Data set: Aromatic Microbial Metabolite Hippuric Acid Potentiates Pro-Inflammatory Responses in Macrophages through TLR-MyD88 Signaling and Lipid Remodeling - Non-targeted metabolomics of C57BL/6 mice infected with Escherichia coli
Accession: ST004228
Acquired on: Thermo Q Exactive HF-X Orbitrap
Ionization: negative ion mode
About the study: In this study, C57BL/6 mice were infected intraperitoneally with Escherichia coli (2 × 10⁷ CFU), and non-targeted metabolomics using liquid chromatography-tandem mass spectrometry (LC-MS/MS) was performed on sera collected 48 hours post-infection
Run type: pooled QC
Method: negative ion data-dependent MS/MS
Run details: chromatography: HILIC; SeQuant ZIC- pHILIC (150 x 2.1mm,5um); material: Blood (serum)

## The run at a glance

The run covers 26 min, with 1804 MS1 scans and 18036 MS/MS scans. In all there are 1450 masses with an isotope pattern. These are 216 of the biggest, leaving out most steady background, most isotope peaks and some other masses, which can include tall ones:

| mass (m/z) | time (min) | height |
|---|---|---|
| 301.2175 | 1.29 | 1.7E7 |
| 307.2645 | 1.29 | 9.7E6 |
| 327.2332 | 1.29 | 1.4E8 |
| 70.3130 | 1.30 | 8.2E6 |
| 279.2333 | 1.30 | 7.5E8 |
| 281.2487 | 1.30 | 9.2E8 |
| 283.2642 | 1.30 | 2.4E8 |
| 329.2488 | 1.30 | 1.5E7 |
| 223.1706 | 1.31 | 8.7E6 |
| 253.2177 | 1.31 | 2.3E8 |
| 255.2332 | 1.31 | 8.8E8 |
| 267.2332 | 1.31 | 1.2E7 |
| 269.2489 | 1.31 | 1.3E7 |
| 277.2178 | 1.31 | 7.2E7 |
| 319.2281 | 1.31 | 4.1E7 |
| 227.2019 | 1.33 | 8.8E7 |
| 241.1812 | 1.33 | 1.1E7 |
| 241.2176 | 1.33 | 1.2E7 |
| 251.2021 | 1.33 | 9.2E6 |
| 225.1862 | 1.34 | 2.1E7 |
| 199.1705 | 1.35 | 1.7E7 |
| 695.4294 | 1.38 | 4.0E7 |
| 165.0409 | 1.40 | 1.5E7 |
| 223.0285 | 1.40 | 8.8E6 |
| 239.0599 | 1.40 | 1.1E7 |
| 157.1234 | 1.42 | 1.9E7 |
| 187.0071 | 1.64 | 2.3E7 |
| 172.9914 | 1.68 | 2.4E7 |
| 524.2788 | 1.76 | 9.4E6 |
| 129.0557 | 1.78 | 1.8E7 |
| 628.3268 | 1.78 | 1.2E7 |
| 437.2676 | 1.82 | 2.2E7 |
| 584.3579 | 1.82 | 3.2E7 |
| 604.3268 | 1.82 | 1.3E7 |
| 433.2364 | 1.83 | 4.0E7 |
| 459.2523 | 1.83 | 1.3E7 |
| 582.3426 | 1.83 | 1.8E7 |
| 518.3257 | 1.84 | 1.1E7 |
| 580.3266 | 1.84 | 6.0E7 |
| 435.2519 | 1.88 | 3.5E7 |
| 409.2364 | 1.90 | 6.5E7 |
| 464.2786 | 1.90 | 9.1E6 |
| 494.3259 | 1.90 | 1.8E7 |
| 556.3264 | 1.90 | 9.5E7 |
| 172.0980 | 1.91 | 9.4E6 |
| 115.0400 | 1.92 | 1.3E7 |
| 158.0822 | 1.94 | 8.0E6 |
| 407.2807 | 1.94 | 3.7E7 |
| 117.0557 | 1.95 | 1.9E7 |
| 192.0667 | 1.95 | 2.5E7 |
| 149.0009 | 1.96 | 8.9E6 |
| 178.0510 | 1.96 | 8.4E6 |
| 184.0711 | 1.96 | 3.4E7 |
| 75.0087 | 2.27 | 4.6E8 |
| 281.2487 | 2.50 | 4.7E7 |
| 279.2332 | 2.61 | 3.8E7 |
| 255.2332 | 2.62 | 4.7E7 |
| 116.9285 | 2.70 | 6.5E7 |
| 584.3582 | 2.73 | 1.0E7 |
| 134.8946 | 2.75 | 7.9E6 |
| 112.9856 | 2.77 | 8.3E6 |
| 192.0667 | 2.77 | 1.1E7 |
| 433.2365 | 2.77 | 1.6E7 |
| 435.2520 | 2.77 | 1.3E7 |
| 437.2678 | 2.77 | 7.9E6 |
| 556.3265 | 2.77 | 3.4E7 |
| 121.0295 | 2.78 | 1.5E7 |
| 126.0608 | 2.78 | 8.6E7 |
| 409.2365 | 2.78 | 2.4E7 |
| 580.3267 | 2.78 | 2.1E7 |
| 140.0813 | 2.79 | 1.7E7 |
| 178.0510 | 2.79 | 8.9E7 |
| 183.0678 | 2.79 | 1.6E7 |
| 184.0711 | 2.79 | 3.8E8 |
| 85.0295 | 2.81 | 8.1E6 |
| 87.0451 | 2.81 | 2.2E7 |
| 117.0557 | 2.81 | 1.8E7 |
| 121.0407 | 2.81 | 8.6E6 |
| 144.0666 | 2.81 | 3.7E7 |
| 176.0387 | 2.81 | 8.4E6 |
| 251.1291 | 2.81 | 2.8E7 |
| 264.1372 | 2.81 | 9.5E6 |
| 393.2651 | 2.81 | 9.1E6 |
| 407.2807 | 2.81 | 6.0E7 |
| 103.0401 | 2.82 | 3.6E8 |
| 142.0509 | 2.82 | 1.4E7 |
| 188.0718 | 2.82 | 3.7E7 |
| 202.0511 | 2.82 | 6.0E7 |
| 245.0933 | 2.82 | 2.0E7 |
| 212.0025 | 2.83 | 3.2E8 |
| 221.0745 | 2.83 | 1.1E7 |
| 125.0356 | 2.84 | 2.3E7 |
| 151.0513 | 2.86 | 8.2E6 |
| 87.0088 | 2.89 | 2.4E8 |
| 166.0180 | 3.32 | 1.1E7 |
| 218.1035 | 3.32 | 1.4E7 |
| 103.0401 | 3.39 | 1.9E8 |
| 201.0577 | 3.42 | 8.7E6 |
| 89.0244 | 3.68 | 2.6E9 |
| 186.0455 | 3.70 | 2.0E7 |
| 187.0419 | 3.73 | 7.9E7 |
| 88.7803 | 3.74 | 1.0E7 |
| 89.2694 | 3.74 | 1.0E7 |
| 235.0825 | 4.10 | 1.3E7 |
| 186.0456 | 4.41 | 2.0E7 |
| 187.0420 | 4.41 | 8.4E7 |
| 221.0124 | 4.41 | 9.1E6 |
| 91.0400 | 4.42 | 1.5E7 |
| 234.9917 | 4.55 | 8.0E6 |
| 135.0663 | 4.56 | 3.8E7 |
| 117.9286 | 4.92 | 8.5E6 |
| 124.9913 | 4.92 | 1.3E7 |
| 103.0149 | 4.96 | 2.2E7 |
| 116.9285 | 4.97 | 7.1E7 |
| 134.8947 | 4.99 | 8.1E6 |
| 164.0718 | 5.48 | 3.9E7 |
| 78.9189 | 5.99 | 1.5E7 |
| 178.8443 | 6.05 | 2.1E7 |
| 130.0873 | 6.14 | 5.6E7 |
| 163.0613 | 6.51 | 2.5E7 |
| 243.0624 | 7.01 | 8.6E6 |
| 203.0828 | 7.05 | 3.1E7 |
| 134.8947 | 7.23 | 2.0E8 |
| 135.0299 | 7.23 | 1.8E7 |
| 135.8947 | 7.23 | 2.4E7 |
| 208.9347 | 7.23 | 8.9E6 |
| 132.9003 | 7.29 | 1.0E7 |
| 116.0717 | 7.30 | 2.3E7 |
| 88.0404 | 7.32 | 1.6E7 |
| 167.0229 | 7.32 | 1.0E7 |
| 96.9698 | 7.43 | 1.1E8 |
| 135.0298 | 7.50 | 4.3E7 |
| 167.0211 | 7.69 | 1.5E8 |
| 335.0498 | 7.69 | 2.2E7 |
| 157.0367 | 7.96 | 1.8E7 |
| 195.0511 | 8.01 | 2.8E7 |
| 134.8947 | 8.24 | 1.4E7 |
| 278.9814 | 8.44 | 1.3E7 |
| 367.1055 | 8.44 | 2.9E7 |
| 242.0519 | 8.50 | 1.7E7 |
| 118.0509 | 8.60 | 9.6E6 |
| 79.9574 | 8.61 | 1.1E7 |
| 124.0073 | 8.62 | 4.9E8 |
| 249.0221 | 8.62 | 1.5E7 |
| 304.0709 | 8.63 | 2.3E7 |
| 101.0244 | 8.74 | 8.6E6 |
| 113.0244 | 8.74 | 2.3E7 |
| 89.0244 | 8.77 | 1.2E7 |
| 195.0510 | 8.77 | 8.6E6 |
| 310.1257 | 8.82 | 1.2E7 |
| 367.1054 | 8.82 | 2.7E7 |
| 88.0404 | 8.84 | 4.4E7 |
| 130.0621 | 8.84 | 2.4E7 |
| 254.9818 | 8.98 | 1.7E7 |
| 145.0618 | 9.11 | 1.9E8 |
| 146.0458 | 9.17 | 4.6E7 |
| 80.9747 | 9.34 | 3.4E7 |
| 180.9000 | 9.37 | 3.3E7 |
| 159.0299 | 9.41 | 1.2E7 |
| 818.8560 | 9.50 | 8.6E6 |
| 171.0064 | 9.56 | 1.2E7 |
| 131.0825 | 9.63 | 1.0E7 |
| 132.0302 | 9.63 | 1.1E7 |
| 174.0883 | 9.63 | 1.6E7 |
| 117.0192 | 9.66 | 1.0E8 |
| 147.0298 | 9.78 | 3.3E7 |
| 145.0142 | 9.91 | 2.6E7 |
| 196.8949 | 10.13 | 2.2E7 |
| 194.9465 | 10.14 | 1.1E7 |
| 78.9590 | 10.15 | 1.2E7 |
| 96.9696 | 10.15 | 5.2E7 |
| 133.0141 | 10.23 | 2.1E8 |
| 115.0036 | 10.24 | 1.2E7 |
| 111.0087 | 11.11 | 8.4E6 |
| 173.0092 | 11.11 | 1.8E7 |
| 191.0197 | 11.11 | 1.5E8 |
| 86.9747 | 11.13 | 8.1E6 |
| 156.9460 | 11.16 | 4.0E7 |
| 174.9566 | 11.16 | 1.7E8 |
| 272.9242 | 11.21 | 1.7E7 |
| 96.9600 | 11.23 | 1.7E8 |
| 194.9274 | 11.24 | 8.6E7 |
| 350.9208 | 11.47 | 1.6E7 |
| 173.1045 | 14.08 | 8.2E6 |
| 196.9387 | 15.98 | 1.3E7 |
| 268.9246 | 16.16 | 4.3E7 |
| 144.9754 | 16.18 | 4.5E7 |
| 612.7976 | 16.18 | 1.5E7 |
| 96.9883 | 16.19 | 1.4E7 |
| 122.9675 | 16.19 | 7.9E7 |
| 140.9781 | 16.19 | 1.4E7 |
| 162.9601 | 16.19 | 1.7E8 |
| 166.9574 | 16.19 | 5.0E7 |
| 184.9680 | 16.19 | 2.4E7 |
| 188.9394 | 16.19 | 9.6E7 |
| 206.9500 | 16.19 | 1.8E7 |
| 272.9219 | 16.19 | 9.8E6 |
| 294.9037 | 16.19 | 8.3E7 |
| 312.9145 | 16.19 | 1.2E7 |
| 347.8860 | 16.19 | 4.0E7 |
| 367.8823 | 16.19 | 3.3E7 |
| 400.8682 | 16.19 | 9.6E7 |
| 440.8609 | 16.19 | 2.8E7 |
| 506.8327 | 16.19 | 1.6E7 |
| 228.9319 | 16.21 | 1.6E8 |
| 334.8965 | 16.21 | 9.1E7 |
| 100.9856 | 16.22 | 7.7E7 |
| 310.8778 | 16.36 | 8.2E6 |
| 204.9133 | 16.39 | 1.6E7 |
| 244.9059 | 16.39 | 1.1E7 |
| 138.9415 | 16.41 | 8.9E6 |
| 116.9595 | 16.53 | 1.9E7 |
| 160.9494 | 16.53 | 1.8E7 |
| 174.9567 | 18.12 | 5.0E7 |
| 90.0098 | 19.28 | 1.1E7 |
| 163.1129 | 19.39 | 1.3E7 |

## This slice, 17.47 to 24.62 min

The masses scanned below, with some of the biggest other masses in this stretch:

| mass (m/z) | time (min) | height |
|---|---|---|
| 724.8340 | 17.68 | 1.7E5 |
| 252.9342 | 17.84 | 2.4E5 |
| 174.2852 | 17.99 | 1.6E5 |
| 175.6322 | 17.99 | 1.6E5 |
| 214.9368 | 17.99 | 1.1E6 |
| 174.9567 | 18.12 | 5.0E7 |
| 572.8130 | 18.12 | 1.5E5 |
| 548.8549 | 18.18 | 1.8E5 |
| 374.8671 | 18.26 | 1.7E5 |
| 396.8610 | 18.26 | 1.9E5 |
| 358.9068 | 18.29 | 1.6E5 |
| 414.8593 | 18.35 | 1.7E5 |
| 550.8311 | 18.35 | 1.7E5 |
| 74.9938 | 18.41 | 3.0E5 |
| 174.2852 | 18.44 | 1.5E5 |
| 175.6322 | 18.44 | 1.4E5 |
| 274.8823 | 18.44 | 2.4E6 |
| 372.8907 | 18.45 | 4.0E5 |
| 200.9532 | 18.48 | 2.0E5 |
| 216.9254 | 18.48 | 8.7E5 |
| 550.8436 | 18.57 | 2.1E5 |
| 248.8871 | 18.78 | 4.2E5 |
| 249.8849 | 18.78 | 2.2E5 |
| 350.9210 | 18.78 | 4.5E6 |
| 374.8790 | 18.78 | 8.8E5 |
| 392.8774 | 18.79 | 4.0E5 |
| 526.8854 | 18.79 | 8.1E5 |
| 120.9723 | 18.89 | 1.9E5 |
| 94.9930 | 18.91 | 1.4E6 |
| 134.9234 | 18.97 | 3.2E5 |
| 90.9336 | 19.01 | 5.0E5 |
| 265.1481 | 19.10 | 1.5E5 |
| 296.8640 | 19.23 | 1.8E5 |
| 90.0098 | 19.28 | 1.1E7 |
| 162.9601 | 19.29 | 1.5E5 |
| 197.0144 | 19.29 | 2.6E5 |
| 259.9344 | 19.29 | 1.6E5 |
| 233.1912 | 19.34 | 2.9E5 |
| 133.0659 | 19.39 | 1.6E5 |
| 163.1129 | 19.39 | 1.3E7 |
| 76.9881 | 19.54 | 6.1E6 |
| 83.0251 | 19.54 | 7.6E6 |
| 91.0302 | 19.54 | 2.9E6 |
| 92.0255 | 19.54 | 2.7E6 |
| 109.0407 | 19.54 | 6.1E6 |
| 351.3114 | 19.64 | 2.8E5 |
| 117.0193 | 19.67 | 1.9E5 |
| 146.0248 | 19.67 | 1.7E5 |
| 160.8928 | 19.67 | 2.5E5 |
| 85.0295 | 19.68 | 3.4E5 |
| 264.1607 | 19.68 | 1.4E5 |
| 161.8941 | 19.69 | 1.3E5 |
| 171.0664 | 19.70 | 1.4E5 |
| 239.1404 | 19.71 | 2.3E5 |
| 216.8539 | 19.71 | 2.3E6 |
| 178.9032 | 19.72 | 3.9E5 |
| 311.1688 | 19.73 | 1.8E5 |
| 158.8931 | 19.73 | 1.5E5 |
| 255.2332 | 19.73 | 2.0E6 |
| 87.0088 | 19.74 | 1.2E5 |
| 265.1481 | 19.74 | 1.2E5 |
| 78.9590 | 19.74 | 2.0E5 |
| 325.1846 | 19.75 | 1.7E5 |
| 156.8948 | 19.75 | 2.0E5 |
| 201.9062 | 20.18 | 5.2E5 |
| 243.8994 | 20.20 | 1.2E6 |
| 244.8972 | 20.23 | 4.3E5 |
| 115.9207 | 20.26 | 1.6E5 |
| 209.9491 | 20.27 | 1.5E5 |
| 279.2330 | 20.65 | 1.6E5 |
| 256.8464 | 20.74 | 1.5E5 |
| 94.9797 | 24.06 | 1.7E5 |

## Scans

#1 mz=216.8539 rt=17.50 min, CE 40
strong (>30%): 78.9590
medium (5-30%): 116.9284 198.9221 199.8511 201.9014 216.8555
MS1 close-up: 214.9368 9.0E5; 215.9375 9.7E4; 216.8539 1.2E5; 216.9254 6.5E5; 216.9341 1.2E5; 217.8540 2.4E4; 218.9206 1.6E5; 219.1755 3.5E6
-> Likely inorganic or metal-containing ion. (p = 0.80) The spectrum may be mixed.

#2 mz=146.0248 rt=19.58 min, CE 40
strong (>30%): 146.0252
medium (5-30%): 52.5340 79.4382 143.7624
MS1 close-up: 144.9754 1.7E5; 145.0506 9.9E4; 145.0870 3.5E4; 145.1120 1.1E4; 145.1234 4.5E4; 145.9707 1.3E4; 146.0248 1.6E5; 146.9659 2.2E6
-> Tentative composition C8H4NO2-. A better scan would help confirm this.

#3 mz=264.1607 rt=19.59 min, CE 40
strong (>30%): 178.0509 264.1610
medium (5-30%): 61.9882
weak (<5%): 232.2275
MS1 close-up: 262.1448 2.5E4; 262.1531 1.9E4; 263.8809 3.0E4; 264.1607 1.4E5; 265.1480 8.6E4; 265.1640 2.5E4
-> Ion formula C15H22NO3-; adduct and structure open. (p = 0.93).
Annotated peaks: m/z 264.1610 precursor; m/z 178.0509 C9H8NO3- (loss of C6H14)

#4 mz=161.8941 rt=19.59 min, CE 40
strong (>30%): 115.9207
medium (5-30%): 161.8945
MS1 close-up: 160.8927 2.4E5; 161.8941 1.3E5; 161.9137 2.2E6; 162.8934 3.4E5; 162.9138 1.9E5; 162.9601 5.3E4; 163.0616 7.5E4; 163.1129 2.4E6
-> Likely inorganic or metal-containing ion. (p = 0.80) The spectrum may be mixed.

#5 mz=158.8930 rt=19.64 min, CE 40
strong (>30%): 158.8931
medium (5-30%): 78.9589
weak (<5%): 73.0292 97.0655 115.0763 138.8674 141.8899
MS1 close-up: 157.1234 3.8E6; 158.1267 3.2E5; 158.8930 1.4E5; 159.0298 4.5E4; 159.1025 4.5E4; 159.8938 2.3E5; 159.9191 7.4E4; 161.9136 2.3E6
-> Likely inorganic or metal-containing ion. (p = 0.80)

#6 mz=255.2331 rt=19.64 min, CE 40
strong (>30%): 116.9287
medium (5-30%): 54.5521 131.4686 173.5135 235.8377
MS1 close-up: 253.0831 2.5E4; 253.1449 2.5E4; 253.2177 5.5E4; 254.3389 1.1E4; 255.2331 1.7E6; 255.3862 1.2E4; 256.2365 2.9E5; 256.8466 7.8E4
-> Tentative composition C16H31O2-. A better scan would help confirm this. Some main peaks are unassigned, so the spectrum may be mixed.

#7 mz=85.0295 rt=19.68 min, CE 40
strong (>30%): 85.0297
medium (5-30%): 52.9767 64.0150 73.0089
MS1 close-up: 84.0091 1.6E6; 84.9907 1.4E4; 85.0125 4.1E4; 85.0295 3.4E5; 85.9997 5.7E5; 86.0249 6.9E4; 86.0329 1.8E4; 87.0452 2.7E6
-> Tentative composition C4H5O2-.

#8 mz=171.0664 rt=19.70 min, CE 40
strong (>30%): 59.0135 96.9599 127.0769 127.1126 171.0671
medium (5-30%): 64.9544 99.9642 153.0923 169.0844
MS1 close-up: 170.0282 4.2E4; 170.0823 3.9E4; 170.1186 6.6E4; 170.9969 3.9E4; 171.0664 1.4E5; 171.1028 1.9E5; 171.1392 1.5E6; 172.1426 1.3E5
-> Ion formula C8H11O4-; adduct and structure open. The spectrum may be mixed.

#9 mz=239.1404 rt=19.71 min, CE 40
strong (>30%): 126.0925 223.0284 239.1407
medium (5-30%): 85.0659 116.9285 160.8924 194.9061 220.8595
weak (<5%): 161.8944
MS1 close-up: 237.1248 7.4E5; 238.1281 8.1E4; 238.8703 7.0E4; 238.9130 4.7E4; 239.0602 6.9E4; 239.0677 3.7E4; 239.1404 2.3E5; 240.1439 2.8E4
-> Tentative composition C12H19N2O3-. The spectrum may be mixed.

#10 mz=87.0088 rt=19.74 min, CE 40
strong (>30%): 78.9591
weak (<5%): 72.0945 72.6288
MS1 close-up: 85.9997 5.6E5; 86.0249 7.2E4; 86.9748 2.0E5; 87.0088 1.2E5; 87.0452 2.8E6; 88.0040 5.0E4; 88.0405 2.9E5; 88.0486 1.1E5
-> Tentative composition C3H3O3-. A better scan would help confirm this. The spectrum may be mixed.

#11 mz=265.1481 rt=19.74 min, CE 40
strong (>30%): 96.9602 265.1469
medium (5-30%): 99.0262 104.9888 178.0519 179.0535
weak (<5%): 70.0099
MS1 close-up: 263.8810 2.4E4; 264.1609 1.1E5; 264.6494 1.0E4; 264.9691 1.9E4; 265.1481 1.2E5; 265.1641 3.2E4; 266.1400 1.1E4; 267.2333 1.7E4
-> C12H25O4S-; most likely C12H26O4S as [M-H]-. No structure assigned. (p = 0.89). Likely class: Organic sulfuric acids and derivatives.
Annotated peaks: m/z 265.1469 precursor; m/z 96.9602 HO4S-

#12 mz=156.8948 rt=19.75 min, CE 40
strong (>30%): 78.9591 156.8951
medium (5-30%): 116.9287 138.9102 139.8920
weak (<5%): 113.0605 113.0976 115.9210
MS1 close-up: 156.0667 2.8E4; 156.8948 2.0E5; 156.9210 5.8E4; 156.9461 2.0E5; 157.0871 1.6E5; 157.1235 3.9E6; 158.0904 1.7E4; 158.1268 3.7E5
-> Likely inorganic or metal-containing ion. (p = 0.80) The spectrum may be mixed.

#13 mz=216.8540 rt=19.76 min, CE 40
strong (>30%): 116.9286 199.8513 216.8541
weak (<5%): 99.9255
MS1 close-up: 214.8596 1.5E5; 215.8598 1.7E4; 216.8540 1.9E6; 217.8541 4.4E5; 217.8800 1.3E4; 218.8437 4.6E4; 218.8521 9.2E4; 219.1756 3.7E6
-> Likely inorganic or metal-containing ion. (p = 0.80)

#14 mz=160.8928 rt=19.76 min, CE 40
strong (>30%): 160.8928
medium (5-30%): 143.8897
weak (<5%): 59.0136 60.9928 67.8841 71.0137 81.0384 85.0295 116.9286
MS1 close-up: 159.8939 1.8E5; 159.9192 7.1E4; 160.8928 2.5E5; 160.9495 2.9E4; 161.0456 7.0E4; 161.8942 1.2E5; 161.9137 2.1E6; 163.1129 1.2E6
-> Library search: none. No formula scored well.

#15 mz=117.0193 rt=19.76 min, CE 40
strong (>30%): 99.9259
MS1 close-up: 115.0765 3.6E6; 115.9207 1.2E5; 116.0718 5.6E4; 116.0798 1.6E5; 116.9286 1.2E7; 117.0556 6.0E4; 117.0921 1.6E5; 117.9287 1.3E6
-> Ion formula C4H5O4-; adduct and structure open. The spectrum may be mixed.

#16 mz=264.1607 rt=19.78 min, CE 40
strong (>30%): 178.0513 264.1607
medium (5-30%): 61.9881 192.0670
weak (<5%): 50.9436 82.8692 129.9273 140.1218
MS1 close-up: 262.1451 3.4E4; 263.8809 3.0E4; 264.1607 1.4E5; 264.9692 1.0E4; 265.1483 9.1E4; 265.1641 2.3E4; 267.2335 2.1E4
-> Ion formula C15H22NO3-; adduct and structure open. (p = 0.99).
Annotated peaks: m/z 264.1607 precursor; m/z 192.0670 C10H10NO3- (loss of C5H12); m/z 178.0513 C9H8NO3- (loss of C6H14)

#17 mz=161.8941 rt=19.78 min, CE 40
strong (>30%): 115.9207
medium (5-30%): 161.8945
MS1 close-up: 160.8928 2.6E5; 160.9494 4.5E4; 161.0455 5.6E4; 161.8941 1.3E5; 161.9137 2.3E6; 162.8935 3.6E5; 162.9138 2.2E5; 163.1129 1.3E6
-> Likely inorganic or metal-containing ion. (p = 0.80) The spectrum may be mixed.

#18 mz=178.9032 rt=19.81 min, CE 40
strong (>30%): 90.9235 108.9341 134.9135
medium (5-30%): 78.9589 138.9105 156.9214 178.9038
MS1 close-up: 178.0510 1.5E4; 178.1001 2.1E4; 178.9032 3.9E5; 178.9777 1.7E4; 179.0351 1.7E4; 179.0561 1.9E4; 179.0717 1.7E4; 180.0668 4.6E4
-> Likely inorganic or metal-containing ion. (p = 0.80)

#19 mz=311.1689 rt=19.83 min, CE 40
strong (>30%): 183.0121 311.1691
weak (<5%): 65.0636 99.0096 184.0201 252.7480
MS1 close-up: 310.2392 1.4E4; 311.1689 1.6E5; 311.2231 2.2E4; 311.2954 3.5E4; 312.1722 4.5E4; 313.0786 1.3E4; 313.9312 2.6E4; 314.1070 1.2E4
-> C17H27O3S-; most likely C17H28O3S as [M-H]-. No structure assigned. (p = 0.70).
Possible structures for C17H28O3S [M-H]- (probability): 4-undecylbenzenesulfonic acid, CCCCCCCCCCCc1ccc(S(=O)(=O)O)cc1 0.28; 4-undecan-3-ylbenzenesulfonic acid, CCCCCCCCC(CC)c1ccc(S(=O)(=O)O)cc1 0.10; C11-LAS, CCCCCCC(CCCC)c1ccc(S(=O)(=O)O)cc1 0.08; 4-undecan-2-ylbenzenesulfonic acid, CCCCCCCCCC(C)c1ccc(S(=O)(=O)O)cc1 0.04; something else 0.50
Annotated peaks: m/z 311.1691 precursor; m/z 184.0201 C8H8O3S-•; m/z 183.0121 C8H7O3S-; m/z 99.0096 C4H3O3-

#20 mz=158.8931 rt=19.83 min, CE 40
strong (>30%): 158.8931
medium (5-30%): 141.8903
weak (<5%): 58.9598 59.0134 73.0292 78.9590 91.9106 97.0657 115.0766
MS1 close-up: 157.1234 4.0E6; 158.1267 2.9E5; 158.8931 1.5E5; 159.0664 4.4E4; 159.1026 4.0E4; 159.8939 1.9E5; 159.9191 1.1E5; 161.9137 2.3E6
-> Likely inorganic or metal-containing ion. A better scan would help confirm this. (p = 0.78)

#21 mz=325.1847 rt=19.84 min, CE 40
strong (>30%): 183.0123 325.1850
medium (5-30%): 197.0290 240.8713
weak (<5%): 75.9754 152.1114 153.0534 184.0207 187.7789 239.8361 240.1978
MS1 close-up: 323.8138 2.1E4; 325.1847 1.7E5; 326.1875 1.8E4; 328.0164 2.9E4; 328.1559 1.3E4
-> C18H29O3S-; most likely C18H30O3S as [M-H]-. No structure assigned. (p = 0.94). Likely class: Benzene and substituted derivatives.
Possible structures for C18H30O3S [M-H]- (probability): 4-dodecan-3-ylbenzenesulfonic acid, CCCCCCCCCC(CC)c1ccc(S(=O)(=O)O)cc1 0.27; 4-dodecan-6-ylbenzenesulfonic acid, CCCCCCC(CCCCC)c1ccc(S(=O)(=O)O)cc1 0.07; 3-dodecan-3-ylbenzenesulfonic acid, CCCCCCCCCC(CC)c1cccc(S(=O)(=O)O)c1 0.05; 4-dodecan-2-ylbenzenesulfonic acid, CCCCCCCCCCC(C)c1ccc(S(=O)(=O)O)cc1 0.05; something else 0.56
Annotated peaks: m/z 325.1850 precursor; m/z 183.0123 C8H7O3S-

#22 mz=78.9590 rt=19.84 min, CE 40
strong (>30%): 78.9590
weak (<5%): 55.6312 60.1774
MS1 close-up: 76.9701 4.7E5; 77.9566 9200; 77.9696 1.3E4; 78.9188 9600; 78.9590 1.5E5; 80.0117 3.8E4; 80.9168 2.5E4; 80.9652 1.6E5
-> Ion formula O3P-; adduct and structure open. May be an in-source fragment.

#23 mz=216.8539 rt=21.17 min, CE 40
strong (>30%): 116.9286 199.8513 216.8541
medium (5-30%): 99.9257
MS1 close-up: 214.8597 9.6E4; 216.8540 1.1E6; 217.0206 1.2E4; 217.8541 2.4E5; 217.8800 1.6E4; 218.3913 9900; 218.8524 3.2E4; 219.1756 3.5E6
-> Likely inorganic or metal-containing ion. (p = 0.80)

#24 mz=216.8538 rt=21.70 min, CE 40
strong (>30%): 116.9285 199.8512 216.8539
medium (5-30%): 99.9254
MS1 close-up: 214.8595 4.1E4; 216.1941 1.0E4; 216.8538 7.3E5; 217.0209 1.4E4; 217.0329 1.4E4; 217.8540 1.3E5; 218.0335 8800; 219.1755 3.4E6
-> Likely inorganic or metal-containing ion. (p = 0.80)

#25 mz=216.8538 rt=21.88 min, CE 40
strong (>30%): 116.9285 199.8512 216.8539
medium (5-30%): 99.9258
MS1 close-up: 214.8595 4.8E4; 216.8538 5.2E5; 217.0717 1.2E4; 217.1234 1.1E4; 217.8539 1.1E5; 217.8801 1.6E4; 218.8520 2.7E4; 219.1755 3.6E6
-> Likely inorganic or metal-containing ion. (p = 0.80)

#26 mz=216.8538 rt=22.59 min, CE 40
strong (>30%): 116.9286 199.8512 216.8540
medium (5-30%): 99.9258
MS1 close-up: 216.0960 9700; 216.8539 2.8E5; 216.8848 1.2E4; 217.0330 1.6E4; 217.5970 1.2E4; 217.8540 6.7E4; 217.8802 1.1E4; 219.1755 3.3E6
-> Likely inorganic or metal-containing ion. (p = 0.80)

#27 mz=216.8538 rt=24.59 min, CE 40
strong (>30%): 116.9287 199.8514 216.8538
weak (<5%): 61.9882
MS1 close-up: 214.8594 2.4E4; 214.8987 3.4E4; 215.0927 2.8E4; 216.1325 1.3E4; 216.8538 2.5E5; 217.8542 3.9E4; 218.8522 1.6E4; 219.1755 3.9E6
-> Likely inorganic or metal-containing ion. (p = 0.80)

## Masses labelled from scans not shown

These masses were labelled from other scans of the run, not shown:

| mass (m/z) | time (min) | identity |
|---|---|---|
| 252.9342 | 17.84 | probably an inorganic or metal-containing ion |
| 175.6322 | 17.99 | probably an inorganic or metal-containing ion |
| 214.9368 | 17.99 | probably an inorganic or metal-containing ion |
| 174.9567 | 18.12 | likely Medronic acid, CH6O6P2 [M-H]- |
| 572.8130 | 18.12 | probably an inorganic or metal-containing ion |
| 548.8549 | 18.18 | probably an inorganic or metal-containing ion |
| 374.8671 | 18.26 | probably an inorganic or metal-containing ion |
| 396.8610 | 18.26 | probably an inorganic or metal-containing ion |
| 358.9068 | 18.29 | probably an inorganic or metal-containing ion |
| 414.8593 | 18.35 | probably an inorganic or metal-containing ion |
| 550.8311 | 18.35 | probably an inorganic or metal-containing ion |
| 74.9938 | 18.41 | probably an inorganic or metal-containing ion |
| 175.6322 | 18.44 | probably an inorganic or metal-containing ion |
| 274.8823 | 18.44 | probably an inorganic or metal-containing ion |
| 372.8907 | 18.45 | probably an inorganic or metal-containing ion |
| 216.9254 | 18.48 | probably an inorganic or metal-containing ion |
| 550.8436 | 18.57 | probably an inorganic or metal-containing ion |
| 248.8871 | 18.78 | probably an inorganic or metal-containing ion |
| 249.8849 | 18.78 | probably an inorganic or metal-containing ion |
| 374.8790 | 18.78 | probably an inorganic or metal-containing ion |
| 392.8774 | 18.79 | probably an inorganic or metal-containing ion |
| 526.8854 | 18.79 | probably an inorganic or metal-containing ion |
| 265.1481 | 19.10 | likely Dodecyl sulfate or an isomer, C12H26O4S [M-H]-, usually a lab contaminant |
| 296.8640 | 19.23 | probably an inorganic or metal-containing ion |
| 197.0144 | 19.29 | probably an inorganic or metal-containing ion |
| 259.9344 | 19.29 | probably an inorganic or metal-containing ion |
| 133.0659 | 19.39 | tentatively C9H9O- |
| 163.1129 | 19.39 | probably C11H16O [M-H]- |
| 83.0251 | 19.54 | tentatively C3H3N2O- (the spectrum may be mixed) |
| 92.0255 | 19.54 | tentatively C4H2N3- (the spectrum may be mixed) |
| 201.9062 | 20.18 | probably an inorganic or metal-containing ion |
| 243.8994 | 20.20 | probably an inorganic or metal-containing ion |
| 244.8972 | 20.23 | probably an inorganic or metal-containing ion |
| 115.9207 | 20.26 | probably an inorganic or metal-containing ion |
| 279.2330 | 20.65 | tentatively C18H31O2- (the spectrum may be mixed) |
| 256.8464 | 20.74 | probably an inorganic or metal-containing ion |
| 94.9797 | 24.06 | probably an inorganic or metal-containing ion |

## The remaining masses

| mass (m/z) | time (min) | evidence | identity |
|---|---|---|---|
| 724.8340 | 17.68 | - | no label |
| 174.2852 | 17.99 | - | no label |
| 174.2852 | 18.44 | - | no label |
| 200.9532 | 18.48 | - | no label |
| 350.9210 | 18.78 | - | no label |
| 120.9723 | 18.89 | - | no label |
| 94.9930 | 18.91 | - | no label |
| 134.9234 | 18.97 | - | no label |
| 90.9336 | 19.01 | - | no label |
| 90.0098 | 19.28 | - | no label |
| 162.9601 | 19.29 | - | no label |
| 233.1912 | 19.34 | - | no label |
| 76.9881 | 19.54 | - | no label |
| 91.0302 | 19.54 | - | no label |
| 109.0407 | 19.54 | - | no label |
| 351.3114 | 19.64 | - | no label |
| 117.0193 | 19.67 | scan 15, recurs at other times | probably C4H5O4- (the spectrum may be mixed) (perhaps background, or a peak's tail) |
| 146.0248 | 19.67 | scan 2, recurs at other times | tentatively C8H4NO2- (perhaps background, or a peak's tail) |
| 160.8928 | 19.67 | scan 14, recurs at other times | no label (perhaps background, or a peak's tail) |
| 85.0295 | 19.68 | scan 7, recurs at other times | tentatively C4H5O2- (perhaps background, or a peak's tail) |
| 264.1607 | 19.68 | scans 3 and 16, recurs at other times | C15H22NO3- (perhaps background, or a peak's tail) |
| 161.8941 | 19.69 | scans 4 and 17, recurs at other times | probably an inorganic or metal-containing ion (perhaps background, or a peak's tail) |
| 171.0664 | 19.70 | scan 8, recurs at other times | probably C8H11O4- (the spectrum may be mixed) (perhaps background, or a peak's tail) |
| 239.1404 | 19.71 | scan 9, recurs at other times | tentatively C12H19N2O3- (the spectrum may be mixed) (perhaps background, or a peak's tail) |
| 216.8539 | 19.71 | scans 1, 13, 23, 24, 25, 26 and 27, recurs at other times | probably an inorganic or metal-containing ion (perhaps background, or a peak's tail) |
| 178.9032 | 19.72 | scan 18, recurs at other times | probably an inorganic or metal-containing ion (perhaps background, or a peak's tail) |
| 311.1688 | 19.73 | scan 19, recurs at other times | probably C17H28O3S [M-H]- (perhaps background, or a peak's tail) |
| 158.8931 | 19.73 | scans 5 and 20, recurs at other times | probably an inorganic or metal-containing ion (perhaps background, or a peak's tail) |
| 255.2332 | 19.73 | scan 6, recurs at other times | tentatively C16H31O2- (the spectrum may be mixed) (perhaps background, or a peak's tail) |
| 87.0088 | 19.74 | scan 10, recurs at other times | tentatively C3H3O3- (the spectrum may be mixed) (perhaps background, or a peak's tail) |
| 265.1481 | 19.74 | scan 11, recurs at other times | probably C12H26O4S [M-H]- (perhaps background, or a peak's tail) |
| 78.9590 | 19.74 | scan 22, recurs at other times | probably O3P- (perhaps background, or a peak's tail) |
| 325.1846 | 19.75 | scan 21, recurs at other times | probably C18H30O3S [M-H]- (perhaps background, or a peak's tail) |
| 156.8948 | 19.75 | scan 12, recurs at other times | probably an inorganic or metal-containing ion (perhaps background, or a peak's tail) |
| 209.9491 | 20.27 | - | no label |